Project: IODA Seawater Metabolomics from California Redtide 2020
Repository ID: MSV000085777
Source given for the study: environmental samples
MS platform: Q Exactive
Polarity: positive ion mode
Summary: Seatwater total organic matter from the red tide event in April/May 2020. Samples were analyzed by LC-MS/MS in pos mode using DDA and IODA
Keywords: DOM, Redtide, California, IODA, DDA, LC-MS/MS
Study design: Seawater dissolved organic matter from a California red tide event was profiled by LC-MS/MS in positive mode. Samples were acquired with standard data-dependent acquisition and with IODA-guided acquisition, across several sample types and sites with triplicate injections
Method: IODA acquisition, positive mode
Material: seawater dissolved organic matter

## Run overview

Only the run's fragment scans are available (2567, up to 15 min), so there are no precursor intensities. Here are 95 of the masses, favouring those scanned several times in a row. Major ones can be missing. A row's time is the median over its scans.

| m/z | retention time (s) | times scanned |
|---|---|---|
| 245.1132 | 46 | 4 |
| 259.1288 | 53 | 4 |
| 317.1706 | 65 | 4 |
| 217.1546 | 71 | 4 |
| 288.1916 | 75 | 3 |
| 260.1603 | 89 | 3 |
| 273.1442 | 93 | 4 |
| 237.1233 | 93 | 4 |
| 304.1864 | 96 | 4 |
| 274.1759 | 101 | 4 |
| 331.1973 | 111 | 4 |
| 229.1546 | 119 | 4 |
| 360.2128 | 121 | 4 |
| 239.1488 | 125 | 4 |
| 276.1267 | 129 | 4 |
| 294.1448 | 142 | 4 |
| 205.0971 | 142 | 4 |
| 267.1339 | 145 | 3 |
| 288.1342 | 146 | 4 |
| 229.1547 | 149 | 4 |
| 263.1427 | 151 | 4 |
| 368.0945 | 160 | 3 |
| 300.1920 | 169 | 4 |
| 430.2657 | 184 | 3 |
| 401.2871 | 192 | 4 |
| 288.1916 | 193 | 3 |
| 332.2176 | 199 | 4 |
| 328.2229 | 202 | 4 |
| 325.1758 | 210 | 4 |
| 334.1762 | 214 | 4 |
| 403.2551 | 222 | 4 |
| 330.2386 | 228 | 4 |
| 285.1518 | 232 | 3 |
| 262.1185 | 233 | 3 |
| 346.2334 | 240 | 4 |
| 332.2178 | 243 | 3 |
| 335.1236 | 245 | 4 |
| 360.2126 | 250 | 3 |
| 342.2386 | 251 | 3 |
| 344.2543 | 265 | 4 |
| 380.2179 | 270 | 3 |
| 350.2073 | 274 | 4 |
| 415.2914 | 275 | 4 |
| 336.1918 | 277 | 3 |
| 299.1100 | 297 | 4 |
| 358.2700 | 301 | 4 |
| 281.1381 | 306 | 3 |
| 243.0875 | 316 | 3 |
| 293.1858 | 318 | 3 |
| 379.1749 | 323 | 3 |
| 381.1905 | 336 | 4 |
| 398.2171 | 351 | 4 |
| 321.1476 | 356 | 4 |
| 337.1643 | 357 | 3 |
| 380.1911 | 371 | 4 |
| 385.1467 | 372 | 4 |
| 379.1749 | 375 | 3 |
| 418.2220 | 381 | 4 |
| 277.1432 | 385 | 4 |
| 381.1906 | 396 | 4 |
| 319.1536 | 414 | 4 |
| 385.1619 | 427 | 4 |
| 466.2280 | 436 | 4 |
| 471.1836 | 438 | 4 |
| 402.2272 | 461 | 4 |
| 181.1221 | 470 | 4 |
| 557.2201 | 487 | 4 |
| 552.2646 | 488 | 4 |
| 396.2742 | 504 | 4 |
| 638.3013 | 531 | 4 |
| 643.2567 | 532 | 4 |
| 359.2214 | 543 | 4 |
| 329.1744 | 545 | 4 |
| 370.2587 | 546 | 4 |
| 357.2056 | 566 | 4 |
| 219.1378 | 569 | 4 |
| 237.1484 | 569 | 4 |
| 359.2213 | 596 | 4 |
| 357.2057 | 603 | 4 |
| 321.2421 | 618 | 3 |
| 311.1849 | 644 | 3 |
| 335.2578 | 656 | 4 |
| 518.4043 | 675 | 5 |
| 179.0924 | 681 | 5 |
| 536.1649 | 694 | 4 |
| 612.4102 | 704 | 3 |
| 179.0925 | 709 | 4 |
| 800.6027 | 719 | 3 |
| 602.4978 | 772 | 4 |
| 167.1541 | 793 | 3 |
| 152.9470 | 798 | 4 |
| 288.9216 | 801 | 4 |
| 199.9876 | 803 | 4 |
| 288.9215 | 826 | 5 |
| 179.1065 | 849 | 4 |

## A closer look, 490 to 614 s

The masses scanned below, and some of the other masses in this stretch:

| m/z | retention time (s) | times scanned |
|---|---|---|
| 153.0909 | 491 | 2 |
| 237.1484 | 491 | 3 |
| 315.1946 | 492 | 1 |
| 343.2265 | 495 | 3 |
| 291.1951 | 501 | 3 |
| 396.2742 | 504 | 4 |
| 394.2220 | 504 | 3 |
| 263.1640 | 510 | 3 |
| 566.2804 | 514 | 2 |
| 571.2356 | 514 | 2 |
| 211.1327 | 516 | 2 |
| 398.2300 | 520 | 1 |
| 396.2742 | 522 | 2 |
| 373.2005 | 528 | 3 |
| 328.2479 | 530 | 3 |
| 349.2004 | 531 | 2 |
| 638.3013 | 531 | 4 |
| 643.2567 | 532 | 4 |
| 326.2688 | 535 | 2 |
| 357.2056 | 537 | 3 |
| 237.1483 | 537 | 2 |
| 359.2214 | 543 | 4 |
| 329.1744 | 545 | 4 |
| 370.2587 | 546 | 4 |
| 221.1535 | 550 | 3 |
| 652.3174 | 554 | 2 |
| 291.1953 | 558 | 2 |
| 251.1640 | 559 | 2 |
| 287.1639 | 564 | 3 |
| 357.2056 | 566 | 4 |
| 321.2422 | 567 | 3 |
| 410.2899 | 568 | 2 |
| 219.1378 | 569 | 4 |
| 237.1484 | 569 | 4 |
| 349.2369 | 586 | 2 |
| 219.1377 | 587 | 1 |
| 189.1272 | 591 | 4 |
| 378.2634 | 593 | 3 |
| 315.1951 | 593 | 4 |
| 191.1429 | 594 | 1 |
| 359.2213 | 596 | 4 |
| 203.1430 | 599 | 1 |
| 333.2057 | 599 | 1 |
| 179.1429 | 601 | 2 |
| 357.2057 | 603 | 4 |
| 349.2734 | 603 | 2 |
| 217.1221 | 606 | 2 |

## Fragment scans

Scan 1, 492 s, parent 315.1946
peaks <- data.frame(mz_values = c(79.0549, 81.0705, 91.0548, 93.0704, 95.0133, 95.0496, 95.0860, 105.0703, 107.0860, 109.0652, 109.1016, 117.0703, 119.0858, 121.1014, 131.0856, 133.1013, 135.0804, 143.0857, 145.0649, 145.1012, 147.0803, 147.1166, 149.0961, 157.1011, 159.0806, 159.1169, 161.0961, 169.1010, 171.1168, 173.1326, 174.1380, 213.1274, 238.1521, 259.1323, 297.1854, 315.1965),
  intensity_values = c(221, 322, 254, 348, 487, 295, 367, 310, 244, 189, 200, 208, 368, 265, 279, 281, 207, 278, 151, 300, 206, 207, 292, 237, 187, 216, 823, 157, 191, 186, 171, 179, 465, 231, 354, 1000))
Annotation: Ion formula C20H27O3+; adduct and structure open. (p = 0.99).
Peak assignments: 315.1965 precursor; 297.1854 C20H25O2+ (H2O lost); 259.1323 C16H19O3+ (C4H8 lost); 213.1274 C15H17O+; 173.1326 C13H17+; 171.1168 C13H15+; 169.1010 C13H13+; 161.0961 C11H13O+; 159.1169 C12H15+; 159.0806 C11H11O+; 157.1011 C12H13+; 149.0961 C10H13O+; 147.1166 C11H15+; 147.0803 C10H11O+; 145.0649 C10H9O+; 143.0857 C11H11+; 119.0858 C9H11+; 117.0703 C9H9+; 109.1016 C8H13+; 109.0652 C7H9O+; 107.0860 C8H11+; 105.0703 C8H9+; 95.0860 C7H11+; 95.0496 C6H7O+; 95.0133 C5H3O2+; 93.0704 C7H9+; 91.0548 C7H7+; 81.0705 C6H9+; 79.0549 C6H7+

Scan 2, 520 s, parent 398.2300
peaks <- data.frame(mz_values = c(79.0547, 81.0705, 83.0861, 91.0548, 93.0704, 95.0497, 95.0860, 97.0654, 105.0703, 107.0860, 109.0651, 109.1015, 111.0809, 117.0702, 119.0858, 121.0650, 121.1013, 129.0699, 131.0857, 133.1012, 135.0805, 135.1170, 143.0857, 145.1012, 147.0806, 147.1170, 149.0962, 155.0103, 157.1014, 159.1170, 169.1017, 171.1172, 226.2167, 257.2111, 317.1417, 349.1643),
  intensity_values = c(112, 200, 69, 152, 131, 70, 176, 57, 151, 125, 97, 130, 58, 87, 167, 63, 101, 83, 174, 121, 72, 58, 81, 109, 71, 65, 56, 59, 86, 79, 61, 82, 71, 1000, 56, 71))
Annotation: lysophosphatidylethanolamine; LPE 12:0; C17H36NO7P; [M+H]+.
Peak assignments: 257.2111 C15H29O3+; 226.2167 C14H28NO+; 171.1172 C13H15+; 169.1017 C13H13+; 159.1170 C12H15+; 157.1014 C12H13+; 155.0103 C3H8O5P+; 149.0962 C10H13O+; 147.1170 C11H15+; 147.0806 C10H11O+; 143.0857 C11H11+; 135.1170 C10H15+; 129.0699 C10H9+; 121.0650 C8H9O+; 119.0858 C9H11+; 117.0702 C9H9+; 111.0809 C7H11O+; 109.1015 C8H13+; 109.0651 C7H9O+; 107.0860 C8H11+; 105.0703 C8H9+; 97.0654 C6H9O+; 95.0860 C7H11+; 95.0497 C6H7O+; 93.0704 C7H9+; 91.0548 C7H7+; 83.0861 C6H11+; 81.0705 C6H9+; 79.0547 C6H7+

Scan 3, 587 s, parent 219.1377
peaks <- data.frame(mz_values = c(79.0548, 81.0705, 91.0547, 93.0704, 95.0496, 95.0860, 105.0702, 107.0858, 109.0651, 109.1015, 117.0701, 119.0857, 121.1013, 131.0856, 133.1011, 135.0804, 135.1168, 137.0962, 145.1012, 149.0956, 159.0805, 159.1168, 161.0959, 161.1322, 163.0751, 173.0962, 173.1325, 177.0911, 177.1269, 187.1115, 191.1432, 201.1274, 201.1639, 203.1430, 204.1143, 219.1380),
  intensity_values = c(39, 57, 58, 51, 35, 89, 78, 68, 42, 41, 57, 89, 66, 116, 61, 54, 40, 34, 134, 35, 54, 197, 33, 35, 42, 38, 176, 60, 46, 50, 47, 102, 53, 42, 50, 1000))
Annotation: Ion formula C14H19O2+; adduct and structure open. (p = 1.00).
Peak assignments: 219.1380 precursor; 204.1143 C13H16O2+•; 201.1274 C14H17O+ (H2O lost); 191.1432 C13H19O+ (CO lost); 187.1115 C13H15O+ (CH4O lost); 177.1269 C12H17O+ (C2H2O lost); 177.0911 C11H13O2+ (C3H6 lost); 173.1325 C13H17+ (CH2O2 lost); 173.0962 C12H13O+ (C2H6O lost); 163.0751 C10H11O2+ (C4H8 lost); 161.1322 C12H17+ (C2H2O2 lost); 161.0959 C11H13O+ (C3H6O lost); 159.1168 C12H15+ (C2H4O2 lost); 159.0805 C11H11O+ (C3H8O lost); 149.0956 C10H13O+ (C4H6O lost); 137.0962 C9H13O+ (C5H6O lost); 135.1168 C10H15+ (C4H4O2 lost); 119.0857 C9H11+; 117.0701 C9H9+; 109.1015 C8H13+; 109.0651 C7H9O+; 107.0858 C8H11+; 105.0702 C8H9+; 95.0860 C7H11+; 95.0496 C6H7O+; 93.0704 C7H9+; 91.0547 C7H7+; 81.0705 C6H9+; 79.0548 C6H7+

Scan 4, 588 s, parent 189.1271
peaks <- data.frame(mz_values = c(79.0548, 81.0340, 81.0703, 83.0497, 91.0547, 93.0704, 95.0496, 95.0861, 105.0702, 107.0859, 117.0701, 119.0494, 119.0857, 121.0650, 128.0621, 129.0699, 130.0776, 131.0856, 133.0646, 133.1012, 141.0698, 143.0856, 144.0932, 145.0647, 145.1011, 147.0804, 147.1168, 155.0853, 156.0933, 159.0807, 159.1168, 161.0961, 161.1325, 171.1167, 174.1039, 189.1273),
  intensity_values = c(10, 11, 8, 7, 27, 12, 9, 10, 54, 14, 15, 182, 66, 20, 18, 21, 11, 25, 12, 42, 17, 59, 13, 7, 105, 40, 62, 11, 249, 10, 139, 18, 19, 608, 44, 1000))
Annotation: Ion formula C13H17O+; adduct and structure open. (p = 1.00).
Peak assignments: 189.1273 precursor; 171.1167 C13H15+ (H2O lost); 159.1168 C12H15+ (CH2O lost); 156.0933 C12H12+•; 147.1168 C11H15+ (C2H2O lost); 147.0804 C10H11O+ (C3H6 lost); 143.0856 C11H11+ (C2H6O lost); 119.0857 C9H11+ (C4H6O lost); 119.0494 C8H7O+ (C5H10 lost); 105.0702 C8H9+ (C5H8O lost); 91.0547 C7H7+ (C6H10O lost)

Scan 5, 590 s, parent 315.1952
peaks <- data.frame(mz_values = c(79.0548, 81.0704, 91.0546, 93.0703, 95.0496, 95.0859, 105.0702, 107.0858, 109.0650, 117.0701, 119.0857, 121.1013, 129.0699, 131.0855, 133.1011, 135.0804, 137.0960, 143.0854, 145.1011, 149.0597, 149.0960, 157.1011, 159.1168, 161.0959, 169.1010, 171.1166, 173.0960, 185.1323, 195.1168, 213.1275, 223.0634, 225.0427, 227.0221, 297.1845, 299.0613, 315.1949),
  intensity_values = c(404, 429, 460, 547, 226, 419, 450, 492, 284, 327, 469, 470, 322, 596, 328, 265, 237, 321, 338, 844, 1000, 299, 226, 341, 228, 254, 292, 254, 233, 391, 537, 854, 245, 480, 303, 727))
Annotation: Ion formula C20H27O3+; adduct and structure open. (p = 1.00).
Peak assignments: 315.1949 precursor; 297.1845 C20H25O2+ (H2O lost); 213.1275 C15H17O+; 195.1168 C15H15+; 185.1323 C14H17+; 173.0960 C12H13O+; 171.1166 C13H15+; 169.1010 C13H13+; 161.0959 C11H13O+; 159.1168 C12H15+; 157.1011 C12H13+; 149.0960 C10H13O+; 149.0597 C9H9O2+; 143.0854 C11H11+; 137.0960 C9H13O+; 129.0699 C10H9+; 119.0857 C9H11+; 117.0701 C9H9+; 109.0650 C7H9O+; 107.0858 C8H11+; 105.0702 C8H9+; 95.0859 C7H11+; 95.0496 C6H7O+; 93.0703 C7H9+; 91.0546 C7H7+; 81.0704 C6H9+; 79.0548 C6H7+

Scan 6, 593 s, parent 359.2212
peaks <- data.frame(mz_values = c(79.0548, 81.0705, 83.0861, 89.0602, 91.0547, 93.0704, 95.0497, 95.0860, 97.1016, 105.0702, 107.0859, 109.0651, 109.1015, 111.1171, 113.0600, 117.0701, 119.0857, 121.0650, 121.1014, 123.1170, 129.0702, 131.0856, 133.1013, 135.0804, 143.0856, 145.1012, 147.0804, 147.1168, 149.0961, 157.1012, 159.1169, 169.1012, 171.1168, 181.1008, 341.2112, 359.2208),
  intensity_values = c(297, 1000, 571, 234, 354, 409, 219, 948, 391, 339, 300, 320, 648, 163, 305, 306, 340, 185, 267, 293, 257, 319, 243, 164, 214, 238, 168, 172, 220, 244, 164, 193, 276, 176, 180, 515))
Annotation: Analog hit: 7-ethenyl-1,4a,7-trimethyl-6-oxo-2,3,4,8,8a,9,10,10a-octahydrophenanthrene-1-carboxylic acid | C=CC1(C)CC2CCC3C(C)(C(=O)O)CCCC3(C)C2=CC1=O | [M+H]+ | delta +42.0106 | +C2H2O. (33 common, 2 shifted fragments) So [M+H]+ of C22H30O4. Treat the relationship as a lead only.
Peak assignments: 359.2208 precursor; 171.1168 C13H15+; 169.1012 C13H13+; 159.1169 C12H15+; 157.1012 C12H13+; 149.0961 C10H13O+; 147.1168 C11H15+; 147.0804 C10H11O+; 143.0856 C11H11+; 129.0702 C10H9+; 123.1170 C9H15+; 121.0650 C8H9O+; 119.0857 C9H11+; 117.0701 C9H9+; 109.1015 C8H13+; 109.0651 C7H9O+; 107.0859 C8H11+; 105.0702 C8H9+; 95.0860 C7H11+; 95.0497 C6H7O+; 93.0704 C7H9+; 91.0547 C7H7+; 81.0705 C6H9+; 79.0548 C6H7+

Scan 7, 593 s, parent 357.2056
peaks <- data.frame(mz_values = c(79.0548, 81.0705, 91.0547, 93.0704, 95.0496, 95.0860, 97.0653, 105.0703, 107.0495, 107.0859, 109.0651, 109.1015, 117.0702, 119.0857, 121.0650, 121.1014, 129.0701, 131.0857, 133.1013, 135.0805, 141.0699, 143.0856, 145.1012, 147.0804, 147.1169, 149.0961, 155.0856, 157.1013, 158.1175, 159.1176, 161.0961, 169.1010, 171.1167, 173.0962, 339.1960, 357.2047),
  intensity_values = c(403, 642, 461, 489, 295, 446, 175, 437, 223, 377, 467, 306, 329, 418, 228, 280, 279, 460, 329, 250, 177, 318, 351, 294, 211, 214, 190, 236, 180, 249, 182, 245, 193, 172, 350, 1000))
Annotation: Ion formula C22H29O4+; adduct and structure open. (p = 1.00).
Peak assignments: 357.2047 precursor; 339.1960 C22H27O3+ (H2O lost); 173.0962 C12H13O+; 171.1167 C13H15+; 169.1010 C13H13+; 161.0961 C11H13O+; 159.1176 C12H15+; 157.1013 C12H13+; 155.0856 C12H11+; 149.0961 C10H13O+; 147.1169 C11H15+; 147.0804 C10H11O+; 143.0856 C11H11+; 141.0699 C11H9+; 129.0701 C10H9+; 121.0650 C8H9O+; 119.0857 C9H11+; 117.0702 C9H9+; 109.1015 C8H13+; 109.0651 C7H9O+; 107.0859 C8H11+; 107.0495 C7H7O+; 105.0703 C8H9+; 97.0653 C6H9O+; 95.0860 C7H11+; 95.0496 C6H7O+; 93.0704 C7H9+; 91.0547 C7H7+; 81.0705 C6H9+; 79.0548 C6H7+

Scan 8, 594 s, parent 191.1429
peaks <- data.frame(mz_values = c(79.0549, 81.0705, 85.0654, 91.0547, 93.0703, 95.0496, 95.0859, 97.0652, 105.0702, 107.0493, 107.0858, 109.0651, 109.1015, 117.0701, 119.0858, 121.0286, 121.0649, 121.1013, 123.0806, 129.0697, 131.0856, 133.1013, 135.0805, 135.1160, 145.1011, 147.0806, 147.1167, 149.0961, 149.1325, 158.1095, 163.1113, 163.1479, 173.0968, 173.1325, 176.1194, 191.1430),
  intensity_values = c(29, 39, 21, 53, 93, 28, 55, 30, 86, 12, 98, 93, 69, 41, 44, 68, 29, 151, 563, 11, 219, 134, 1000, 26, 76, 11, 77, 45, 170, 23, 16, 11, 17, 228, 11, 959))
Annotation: Ion formula C13H19O+; adduct and structure open. (p = 1.00).
Peak assignments: 191.1430 precursor; 173.1325 C13H17+ (H2O lost); 149.1325 C11H17+ (C2H2O lost); 149.0961 C10H13O+ (C3H6 lost); 147.1167 C11H15+ (C2H4O lost); 123.0806 C8H11O+ (C5H8 lost); 119.0858 C9H11+ (C4H8O lost); 117.0701 C9H9+ (C4H10O lost); 109.1015 C8H13+ (C5H6O lost); 109.0651 C7H9O+ (C6H10 lost); 107.0858 C8H11+ (C5H8O lost); 105.0702 C8H9+ (C5H10O lost); 95.0859 C7H11+ (C6H8O lost); 93.0703 C7H9+ (C6H10O lost); 91.0547 C7H7+

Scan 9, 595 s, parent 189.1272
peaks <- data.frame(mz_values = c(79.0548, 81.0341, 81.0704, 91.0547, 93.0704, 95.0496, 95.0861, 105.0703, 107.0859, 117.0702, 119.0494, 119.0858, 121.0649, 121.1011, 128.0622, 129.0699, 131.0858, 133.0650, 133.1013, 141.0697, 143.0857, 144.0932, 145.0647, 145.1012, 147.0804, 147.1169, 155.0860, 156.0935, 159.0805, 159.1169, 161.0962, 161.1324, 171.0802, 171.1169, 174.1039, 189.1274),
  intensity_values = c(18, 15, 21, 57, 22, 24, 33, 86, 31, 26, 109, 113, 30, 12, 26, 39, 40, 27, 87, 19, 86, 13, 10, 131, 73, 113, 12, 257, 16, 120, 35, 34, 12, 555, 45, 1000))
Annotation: Ion formula C13H17O+; adduct and structure open. (p = 1.00).
Peak assignments: 189.1274 precursor; 171.1169 C13H15+ (H2O lost); 161.1324 C12H17+ (CO lost); 161.0962 C11H13O+ (C2H4 lost); 159.1169 C12H15+ (CH2O lost); 156.0935 C12H12+•; 147.1169 C11H15+ (C2H2O lost); 147.0804 C10H11O+ (C3H6 lost); 143.0857 C11H11+ (C2H6O lost); 133.0650 C9H9O+ (C4H8 lost); 129.0699 C10H9+ (C3H8O lost); 121.0649 C8H9O+ (C5H8 lost); 119.0858 C9H11+ (C4H6O lost); 119.0494 C8H7O+ (C5H10 lost); 117.0702 C9H9+ (C4H8O lost); 107.0859 C8H11+ (C5H6O lost); 105.0703 C8H9+ (C5H8O lost); 95.0861 C7H11+ (C6H6O lost); 95.0496 C6H7O+ (C7H10 lost); 91.0547 C7H7+ (C6H10O lost)

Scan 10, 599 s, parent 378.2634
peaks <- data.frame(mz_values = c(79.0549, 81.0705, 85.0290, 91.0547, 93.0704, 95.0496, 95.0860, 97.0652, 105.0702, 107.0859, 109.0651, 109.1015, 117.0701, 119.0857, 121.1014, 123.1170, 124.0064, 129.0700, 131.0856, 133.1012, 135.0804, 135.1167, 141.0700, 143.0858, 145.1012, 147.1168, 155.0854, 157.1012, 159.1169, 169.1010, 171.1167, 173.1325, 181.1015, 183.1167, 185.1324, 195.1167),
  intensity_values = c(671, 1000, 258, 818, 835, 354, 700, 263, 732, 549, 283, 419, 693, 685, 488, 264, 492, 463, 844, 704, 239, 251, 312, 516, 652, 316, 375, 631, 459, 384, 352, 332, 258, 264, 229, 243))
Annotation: Ion C22H36NO4+, likely [M+NH4]+ of C22H32O4; structure open. (p = 0.97).
Ranked candidates for C22H32O4 [M+NH4]+: Iloprost, CC#CCC(C)C(O)C=CC1C(O)CC2CC(=CCCCC(=O)O)CC21 0.48; none of these 0.52
Peak assignments: 195.1167 C15H15+; 185.1324 C14H17+; 183.1167 C14H15+; 181.1015 C14H13+; 173.1325 C13H17+; 171.1167 C13H15+; 169.1010 C13H13+; 159.1169 C12H15+; 157.1012 C12H13+; 155.0854 C12H11+; 147.1168 C11H15+; 143.0858 C11H11+; 141.0700 C11H9+; 135.1167 C10H15+; 129.0700 C10H9+; 123.1170 C9H15+; 119.0857 C9H11+; 117.0701 C9H9+; 109.1015 C8H13+; 109.0651 C7H9O+; 107.0859 C8H11+; 105.0702 C8H9+; 97.0652 C6H9O+; 95.0860 C7H11+; 95.0496 C6H7O+; 93.0704 C7H9+; 91.0547 C7H7+; 85.0290 C4H5O2+; 81.0705 C6H9+; 79.0549 C6H7+

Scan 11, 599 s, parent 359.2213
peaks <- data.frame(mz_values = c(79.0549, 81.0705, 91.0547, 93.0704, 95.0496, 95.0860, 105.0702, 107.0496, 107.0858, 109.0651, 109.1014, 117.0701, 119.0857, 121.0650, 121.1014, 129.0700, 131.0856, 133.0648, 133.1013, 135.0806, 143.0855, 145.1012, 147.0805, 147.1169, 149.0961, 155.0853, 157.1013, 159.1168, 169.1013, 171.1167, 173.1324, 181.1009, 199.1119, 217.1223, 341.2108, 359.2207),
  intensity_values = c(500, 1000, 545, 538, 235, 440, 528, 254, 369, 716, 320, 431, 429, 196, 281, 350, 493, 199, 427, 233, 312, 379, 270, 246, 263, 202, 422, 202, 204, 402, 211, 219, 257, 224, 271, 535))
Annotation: Ion C22H31O4+, likely [M+H]+ of C22H30O4; structure open. (p = 0.95).
Ranked candidates for C22H30O4 [M+H]+: Canrenoic acid, CC12CCC(=O)C=C1C=CC1C2CCC2(C)C1CCC2(O)CCC(=O)O 0.24; 13-epi-13-J4-NeuroP, CCC1C(=O)C=CC1C=CC(O)CC=CCC=CCC=CCCC(=O)O 0.04; none of these 0.72
Peak assignments: 359.2207 precursor; 341.2108 C22H29O3+ (H2O lost); 217.1223 C14H17O2+; 199.1119 C14H15O+; 181.1009 C14H13+; 173.1324 C13H17+; 171.1167 C13H15+; 169.1013 C13H13+; 159.1168 C12H15+; 157.1013 C12H13+; 155.0853 C12H11+; 149.0961 C10H13O+; 147.1169 C11H15+; 147.0805 C10H11O+; 143.0855 C11H11+; 133.0648 C9H9O+; 129.0700 C10H9+; 121.0650 C8H9O+; 119.0857 C9H11+; 117.0701 C9H9+; 109.1014 C8H13+; 109.0651 C7H9O+; 107.0858 C8H11+; 107.0496 C7H7O+; 105.0702 C8H9+; 95.0860 C7H11+; 95.0496 C6H7O+; 93.0704 C7H9+; 91.0547 C7H7+; 81.0705 C6H9+; 79.0549 C6H7+

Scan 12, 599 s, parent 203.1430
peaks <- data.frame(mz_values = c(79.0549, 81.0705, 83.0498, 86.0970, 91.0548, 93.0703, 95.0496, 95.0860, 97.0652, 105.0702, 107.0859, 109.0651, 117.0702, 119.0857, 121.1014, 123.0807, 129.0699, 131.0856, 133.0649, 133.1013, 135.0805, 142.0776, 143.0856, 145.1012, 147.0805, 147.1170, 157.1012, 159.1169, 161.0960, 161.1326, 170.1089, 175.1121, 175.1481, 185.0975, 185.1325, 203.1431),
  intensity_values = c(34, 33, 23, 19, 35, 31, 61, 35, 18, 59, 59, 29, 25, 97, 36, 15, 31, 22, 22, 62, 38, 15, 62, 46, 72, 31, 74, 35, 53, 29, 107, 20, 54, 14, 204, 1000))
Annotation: Level 3: related to the [M+H-H2O]+ ion of 8a-methyl-3,5-dimethylidene-dodecahydronaphtho[2,3-b]furan-2-one, C=C1C(=O)OC2CC3(C)CCCC(=C)C3CC12, with -C (-12.0000 Da). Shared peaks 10, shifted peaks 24. Ion formula C14H19O+. The link is tentative.
Peak assignments: 203.1431 precursor; 185.1325 C14H17+ (H2O lost); 175.1481 C13H19+ (CO lost); 175.1121 C12H15O+ (C2H4 lost); 170.1089 C13H14+•; 161.1326 C12H17+ (C2H2O lost); 161.0960 C11H13O+ (C3H6 lost); 159.1169 C12H15+ (C2H4O lost); 157.1012 C12H13+ (C2H6O lost); 147.1170 C11H15+ (C3H4O lost); 147.0805 C10H11O+ (C4H8 lost); 143.0856 C11H11+ (C3H8O lost); 133.0649 C9H9O+ (C5H10 lost); 129.0699 C10H9+ (C4H10O lost); 123.0807 C8H11O+ (C6H8 lost); 119.0857 C9H11+ (C5H8O lost); 117.0702 C9H9+ (C5H10O lost); 109.0651 C7H9O+ (C7H10 lost); 107.0859 C8H11+ (C6H8O lost); 105.0702 C8H9+ (C6H10O lost); 97.0652 C6H9O+; 95.0860 C7H11+; 93.0703 C7H9+; 91.0548 C7H7+; 81.0705 C6H9+; 79.0549 C6H7+

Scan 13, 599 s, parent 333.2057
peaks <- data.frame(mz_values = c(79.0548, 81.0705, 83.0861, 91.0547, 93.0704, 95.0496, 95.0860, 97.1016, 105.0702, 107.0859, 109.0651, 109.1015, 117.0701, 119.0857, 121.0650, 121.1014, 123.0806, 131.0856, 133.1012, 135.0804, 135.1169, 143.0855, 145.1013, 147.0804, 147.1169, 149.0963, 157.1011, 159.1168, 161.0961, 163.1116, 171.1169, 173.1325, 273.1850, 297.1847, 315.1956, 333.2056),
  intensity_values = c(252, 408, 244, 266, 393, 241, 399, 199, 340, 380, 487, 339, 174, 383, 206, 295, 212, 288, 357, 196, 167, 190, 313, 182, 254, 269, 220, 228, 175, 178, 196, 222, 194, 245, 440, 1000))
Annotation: Ion formula C20H29O4+; adduct and structure open. (p = 0.99).
Peak assignments: 333.2056 precursor; 315.1956 C20H27O3+ (H2O lost); 297.1847 C20H25O2+ (2 H2O lost); 273.1850 C18H25O2+ (C2H4O2 lost); 173.1325 C13H17+; 171.1169 C13H15+; 163.1116 C11H15O+; 161.0961 C11H13O+; 159.1168 C12H15+; 157.1011 C12H13+; 149.0963 C10H13O+; 147.1169 C11H15+; 147.0804 C10H11O+; 143.0855 C11H11+; 135.1169 C10H15+; 123.0806 C8H11O+; 121.0650 C8H9O+; 119.0857 C9H11+; 117.0701 C9H9+; 109.1015 C8H13+; 109.0651 C7H9O+; 107.0859 C8H11+; 105.0702 C8H9+; 97.1016 C7H13+; 95.0860 C7H11+; 95.0496 C6H7O+; 93.0704 C7H9+; 91.0547 C7H7+; 83.0861 C6H11+; 81.0705 C6H9+; 79.0548 C6H7+

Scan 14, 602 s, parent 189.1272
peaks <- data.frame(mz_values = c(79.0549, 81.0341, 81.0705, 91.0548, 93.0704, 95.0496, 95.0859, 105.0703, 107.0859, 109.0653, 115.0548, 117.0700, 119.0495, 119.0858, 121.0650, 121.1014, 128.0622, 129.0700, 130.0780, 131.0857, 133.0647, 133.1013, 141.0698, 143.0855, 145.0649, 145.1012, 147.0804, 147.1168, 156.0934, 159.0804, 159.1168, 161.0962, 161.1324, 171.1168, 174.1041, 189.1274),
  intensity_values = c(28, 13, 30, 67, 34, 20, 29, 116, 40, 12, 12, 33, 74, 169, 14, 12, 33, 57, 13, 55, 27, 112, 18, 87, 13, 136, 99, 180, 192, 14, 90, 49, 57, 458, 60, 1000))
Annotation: Ion formula C13H17O+; adduct and structure open. (p = 1.00).
Peak assignments: 189.1274 precursor; 174.1041 C12H14O+•; 171.1168 C13H15+ (H2O lost); 161.1324 C12H17+ (CO lost); 161.0962 C11H13O+ (C2H4 lost); 159.1168 C12H15+ (CH2O lost); 156.0934 C12H12+•; 147.1168 C11H15+ (C2H2O lost); 147.0804 C10H11O+ (C3H6 lost); 143.0855 C11H11+ (C2H6O lost); 141.0698 C11H9+; 133.0647 C9H9O+ (C4H8 lost); 129.0700 C10H9+ (C3H8O lost); 119.0858 C9H11+ (C4H6O lost); 119.0495 C8H7O+ (C5H10 lost); 117.0700 C9H9+ (C4H8O lost); 107.0859 C8H11+ (C5H6O lost); 105.0703 C8H9+ (C5H8O lost); 95.0859 C7H11+ (C6H6O lost); 95.0496 C6H7O+ (C7H10 lost); 93.0704 C7H9+ (C6H8O lost); 91.0548 C7H7+ (C6H10O lost); 81.0705 C6H9+; 79.0549 C6H7+

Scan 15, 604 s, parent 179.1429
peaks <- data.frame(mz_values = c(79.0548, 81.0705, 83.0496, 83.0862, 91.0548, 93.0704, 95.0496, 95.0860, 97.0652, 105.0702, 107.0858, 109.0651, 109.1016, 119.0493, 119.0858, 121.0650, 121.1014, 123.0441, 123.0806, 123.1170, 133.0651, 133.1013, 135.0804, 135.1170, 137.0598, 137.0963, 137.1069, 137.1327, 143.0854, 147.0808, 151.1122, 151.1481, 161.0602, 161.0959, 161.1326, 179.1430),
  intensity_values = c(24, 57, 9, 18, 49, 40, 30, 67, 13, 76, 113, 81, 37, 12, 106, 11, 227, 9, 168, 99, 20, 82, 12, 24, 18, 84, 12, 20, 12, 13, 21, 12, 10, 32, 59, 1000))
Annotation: Ion C12H19O+, likely [M+H]+ of C12H18O; structure open. (p = 0.78).
Peak assignments: 179.1430 precursor; 161.1326 C12H17+ (H2O lost); 151.1481 C11H19+ (CO lost); 151.1122 C10H15O+ (C2H4 lost); 137.1327 C10H17+ (C2H2O lost); 137.0963 C9H13O+ (C3H6 lost); 135.1170 C10H15+ (C2H4O lost); 123.1170 C9H15+ (C3H4O lost); 123.0806 C8H11O+ (C4H8 lost); 121.0650 C8H9O+ (C4H10 lost); 119.0858 C9H11+ (C3H8O lost); 109.1016 C8H13+ (C4H6O lost); 109.0651 C7H9O+ (C5H10 lost); 107.0858 C8H11+ (C4H8O lost); 105.0702 C8H9+ (C4H10O lost); 97.0652 C6H9O+ (C6H10 lost); 95.0860 C7H11+ (C5H8O lost); 95.0496 C6H7O+ (C6H12 lost); 93.0704 C7H9+ (C5H10O lost); 91.0548 C7H7+ (C5H12O lost); 83.0862 C6H11+ (C6H8O lost); 81.0705 C6H9+ (C6H10O lost); 79.0548 C6H7+

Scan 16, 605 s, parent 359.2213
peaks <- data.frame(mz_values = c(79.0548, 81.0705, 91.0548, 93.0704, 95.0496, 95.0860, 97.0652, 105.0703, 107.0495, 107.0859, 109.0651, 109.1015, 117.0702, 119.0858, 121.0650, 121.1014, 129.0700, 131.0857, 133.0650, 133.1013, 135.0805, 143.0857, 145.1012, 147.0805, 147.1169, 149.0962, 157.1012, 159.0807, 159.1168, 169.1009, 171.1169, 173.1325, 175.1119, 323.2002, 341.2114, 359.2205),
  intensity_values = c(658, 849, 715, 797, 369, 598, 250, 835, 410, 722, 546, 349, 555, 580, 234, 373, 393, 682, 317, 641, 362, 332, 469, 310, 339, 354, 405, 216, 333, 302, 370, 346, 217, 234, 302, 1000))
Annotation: Ion C22H31O4+, likely [M+H]+ of C22H30O4; structure open. (p = 0.95).
Ranked candidates for C22H30O4 [M+H]+: Canrenoic acid, CC12CCC(=O)C=C1C=CC1C2CCC2(C)C1CCC2(O)CCC(=O)O 0.24; 13-epi-13-J4-NeuroP, CCC1C(=O)C=CC1C=CC(O)CC=CCC=CCC=CCCC(=O)O 0.04; none of these 0.72
Peak assignments: 359.2205 precursor; 341.2114 C22H29O3+ (H2O lost); 323.2002 C22H27O2+ (2 H2O lost); 175.1119 C12H15O+; 173.1325 C13H17+; 171.1169 C13H15+; 169.1009 C13H13+; 159.1168 C12H15+; 159.0807 C11H11O+; 157.1012 C12H13+; 149.0962 C10H13O+; 147.1169 C11H15+; 147.0805 C10H11O+; 143.0857 C11H11+; 133.0650 C9H9O+; 129.0700 C10H9+; 121.0650 C8H9O+; 119.0858 C9H11+; 117.0702 C9H9+; 109.1015 C8H13+; 109.0651 C7H9O+; 107.0859 C8H11+; 107.0495 C7H7O+; 105.0703 C8H9+; 97.0652 C6H9O+; 95.0860 C7H11+; 95.0496 C6H7O+; 93.0704 C7H9+; 91.0548 C7H7+; 81.0705 C6H9+; 79.0548 C6H7+

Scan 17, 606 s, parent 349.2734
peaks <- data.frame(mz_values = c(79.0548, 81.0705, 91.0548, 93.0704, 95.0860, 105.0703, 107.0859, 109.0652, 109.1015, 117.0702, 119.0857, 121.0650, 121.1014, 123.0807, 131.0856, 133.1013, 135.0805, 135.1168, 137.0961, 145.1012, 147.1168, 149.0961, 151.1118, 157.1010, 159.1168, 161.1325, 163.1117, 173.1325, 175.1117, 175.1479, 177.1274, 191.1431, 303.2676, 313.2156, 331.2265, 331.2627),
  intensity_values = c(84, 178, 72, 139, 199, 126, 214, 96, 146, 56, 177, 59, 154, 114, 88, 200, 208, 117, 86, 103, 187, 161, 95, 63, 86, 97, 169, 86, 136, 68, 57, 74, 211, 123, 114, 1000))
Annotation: Ion formula C22H37O3+; adduct and structure open. (p = 1.00).
Ranked candidates for C22H36O3 [M+H]+: CC=Cc1oc(CCCCCCCCCCCCC(=O)O)c(C)c1C (in silico) 0.06; CCCC=Cc1oc(CCCCCCCCCCC(=O)O)c(C)c1C 0.06; none of these 0.88
Peak assignments: 331.2627 C22H35O2+ (H2O lost); 303.2676 C21H35O+ (CH2O2 lost); 191.1431 C13H19O+; 177.1274 C12H17O+; 175.1479 C13H19+; 175.1117 C12H15O+; 173.1325 C13H17+; 163.1117 C11H15O+; 161.1325 C12H17+; 159.1168 C12H15+; 157.1010 C12H13+; 151.1118 C10H15O+; 149.0961 C10H13O+; 147.1168 C11H15+; 137.0961 C9H13O+; 135.1168 C10H15+; 123.0807 C8H11O+; 121.0650 C8H9O+; 119.0857 C9H11+; 117.0702 C9H9+; 109.1015 C8H13+; 109.0652 C7H9O+; 107.0859 C8H11+; 105.0703 C8H9+; 95.0860 C7H11+; 93.0704 C7H9+; 91.0548 C7H7+; 81.0705 C6H9+; 79.0548 C6H7+

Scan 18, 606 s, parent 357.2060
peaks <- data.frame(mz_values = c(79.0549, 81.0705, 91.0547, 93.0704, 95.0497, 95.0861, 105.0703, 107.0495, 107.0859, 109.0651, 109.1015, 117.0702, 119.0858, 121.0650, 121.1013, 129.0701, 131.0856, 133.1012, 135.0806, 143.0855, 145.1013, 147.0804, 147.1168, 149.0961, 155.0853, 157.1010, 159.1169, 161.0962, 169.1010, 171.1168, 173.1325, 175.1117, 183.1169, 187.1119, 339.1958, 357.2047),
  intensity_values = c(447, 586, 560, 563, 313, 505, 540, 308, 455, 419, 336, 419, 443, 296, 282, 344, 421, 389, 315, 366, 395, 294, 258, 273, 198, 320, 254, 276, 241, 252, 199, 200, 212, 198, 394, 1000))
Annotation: Ion formula C22H29O4+; adduct and structure open. (p = 1.00).
Peak assignments: 357.2047 precursor; 339.1958 C22H27O3+ (H2O lost); 187.1119 C13H15O+; 183.1169 C14H15+; 175.1117 C12H15O+; 173.1325 C13H17+; 171.1168 C13H15+; 169.1010 C13H13+; 161.0962 C11H13O+; 159.1169 C12H15+; 157.1010 C12H13+; 155.0853 C12H11+; 149.0961 C10H13O+; 147.1168 C11H15+; 147.0804 C10H11O+; 143.0855 C11H11+; 129.0701 C10H9+; 121.0650 C8H9O+; 119.0858 C9H11+; 117.0702 C9H9+; 109.1015 C8H13+; 109.0651 C7H9O+; 107.0859 C8H11+; 107.0495 C7H7O+; 105.0703 C8H9+; 95.0861 C7H11+; 95.0497 C6H7O+; 93.0704 C7H9+; 91.0547 C7H7+; 81.0705 C6H9+; 79.0549 C6H7+

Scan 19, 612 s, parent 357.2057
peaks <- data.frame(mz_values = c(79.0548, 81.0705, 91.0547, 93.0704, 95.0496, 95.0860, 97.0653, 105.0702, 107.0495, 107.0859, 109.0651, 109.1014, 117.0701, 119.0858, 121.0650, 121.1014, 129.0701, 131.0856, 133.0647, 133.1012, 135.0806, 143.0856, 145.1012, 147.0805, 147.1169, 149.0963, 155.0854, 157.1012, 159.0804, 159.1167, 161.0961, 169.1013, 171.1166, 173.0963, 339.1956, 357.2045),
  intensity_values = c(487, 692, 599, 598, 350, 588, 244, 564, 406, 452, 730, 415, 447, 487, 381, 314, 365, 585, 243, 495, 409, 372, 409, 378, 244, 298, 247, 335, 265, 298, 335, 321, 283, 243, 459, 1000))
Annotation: Ion formula C22H29O4+; adduct and structure open. (p = 1.00).
Peak assignments: 357.2045 precursor; 339.1956 C22H27O3+ (H2O lost); 173.0963 C12H13O+; 171.1166 C13H15+; 169.1013 C13H13+; 161.0961 C11H13O+; 159.1167 C12H15+; 159.0804 C11H11O+; 157.1012 C12H13+; 155.0854 C12H11+; 149.0963 C10H13O+; 147.1169 C11H15+; 147.0805 C10H11O+; 143.0856 C11H11+; 133.0647 C9H9O+; 129.0701 C10H9+; 121.0650 C8H9O+; 119.0858 C9H11+; 117.0701 C9H9+; 109.1014 C8H13+; 109.0651 C7H9O+; 107.0859 C8H11+; 107.0495 C7H7O+; 105.0702 C8H9+; 97.0653 C6H9O+; 95.0860 C7H11+; 95.0496 C6H7O+; 93.0704 C7H9+; 91.0547 C7H7+; 81.0705 C6H9+; 79.0548 C6H7+

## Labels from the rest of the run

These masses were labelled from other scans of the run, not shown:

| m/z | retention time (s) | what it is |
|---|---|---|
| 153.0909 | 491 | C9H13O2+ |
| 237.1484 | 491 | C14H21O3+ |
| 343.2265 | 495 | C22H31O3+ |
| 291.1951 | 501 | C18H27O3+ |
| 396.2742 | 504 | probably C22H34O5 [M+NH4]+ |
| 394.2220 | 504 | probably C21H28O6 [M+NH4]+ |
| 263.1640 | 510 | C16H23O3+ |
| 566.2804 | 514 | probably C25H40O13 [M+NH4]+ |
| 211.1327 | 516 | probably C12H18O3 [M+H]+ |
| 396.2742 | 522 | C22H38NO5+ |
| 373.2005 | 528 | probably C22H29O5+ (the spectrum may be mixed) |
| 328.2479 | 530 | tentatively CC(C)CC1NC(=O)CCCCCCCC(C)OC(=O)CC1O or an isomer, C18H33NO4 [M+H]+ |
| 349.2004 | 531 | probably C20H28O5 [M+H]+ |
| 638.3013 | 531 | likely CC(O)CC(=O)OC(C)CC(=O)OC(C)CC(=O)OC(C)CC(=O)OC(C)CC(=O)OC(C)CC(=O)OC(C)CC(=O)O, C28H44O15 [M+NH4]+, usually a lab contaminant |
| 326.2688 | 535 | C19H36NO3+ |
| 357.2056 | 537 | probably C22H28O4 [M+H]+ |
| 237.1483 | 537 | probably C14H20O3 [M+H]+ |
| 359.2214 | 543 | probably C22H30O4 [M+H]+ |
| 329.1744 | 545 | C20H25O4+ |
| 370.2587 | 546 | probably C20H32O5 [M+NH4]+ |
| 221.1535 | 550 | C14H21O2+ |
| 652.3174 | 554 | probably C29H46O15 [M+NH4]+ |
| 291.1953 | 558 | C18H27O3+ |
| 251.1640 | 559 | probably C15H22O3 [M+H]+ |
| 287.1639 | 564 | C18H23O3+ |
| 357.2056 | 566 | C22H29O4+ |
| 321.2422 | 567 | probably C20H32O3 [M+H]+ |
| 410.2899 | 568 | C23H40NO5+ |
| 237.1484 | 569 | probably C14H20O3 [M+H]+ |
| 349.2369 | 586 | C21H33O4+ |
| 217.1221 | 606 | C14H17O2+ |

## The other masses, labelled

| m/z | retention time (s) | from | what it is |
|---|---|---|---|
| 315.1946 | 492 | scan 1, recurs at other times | C20H27O3+ (perhaps background, or a peak's tail) |
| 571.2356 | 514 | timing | probably [M+Na]+ of the molecule that gives 566.2804 (C25H40O13) |
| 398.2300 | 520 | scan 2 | LPE 12:0, C17H36NO7P [M+H]+ |
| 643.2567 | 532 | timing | probably [M+Na]+ of the molecule that gives 638.3013 (C28H44O15), usually a lab contaminant |
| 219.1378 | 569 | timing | probably [M+H-H2O]+ of the molecule that gives 237.1484 (C14H20O3) |
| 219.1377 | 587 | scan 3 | C14H19O2+ |
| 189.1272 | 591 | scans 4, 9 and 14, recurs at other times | C13H17O+ (perhaps background, or a peak's tail) |
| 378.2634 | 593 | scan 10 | probably C22H32O4 [M+NH4]+ |
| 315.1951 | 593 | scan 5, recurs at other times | C20H27O3+ (perhaps background, or a peak's tail) |
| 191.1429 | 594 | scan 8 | C13H19O+ |
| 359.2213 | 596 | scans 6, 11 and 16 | probably C22H30O4 [M+H]+ |
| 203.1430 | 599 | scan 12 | C14H19O+ |
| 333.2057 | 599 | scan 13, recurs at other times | C20H29O4+ (perhaps background, or a peak's tail) |
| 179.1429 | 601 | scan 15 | probably C12H18O [M+H]+ |
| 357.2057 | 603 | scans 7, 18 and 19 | C22H29O4+ |
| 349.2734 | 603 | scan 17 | C22H37O3+ |

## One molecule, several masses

- At 514 s, 2 masses probably come from one molecule, C25H40O13: 566.2804 [M+NH4]+ and 571.2356 [M+Na]+.
- At 531 s, 2 masses probably come from one molecule, likely CC(O)CC(=O)OC(C)CC(=O)OC(C)CC(=O)OC(C)CC(=O)OC(C)CC(=O)OC(C)CC(=O)OC(C)CC(=O)O (C28H44O15), usually a lab contaminant: 638.3013 [M+NH4]+ and 643.2567 [M+Na]+.
- At 569 s, 2 masses probably come from one molecule, C14H20O3: 237.1484 [M+H]+ and 219.1378 [M+H-H2O]+.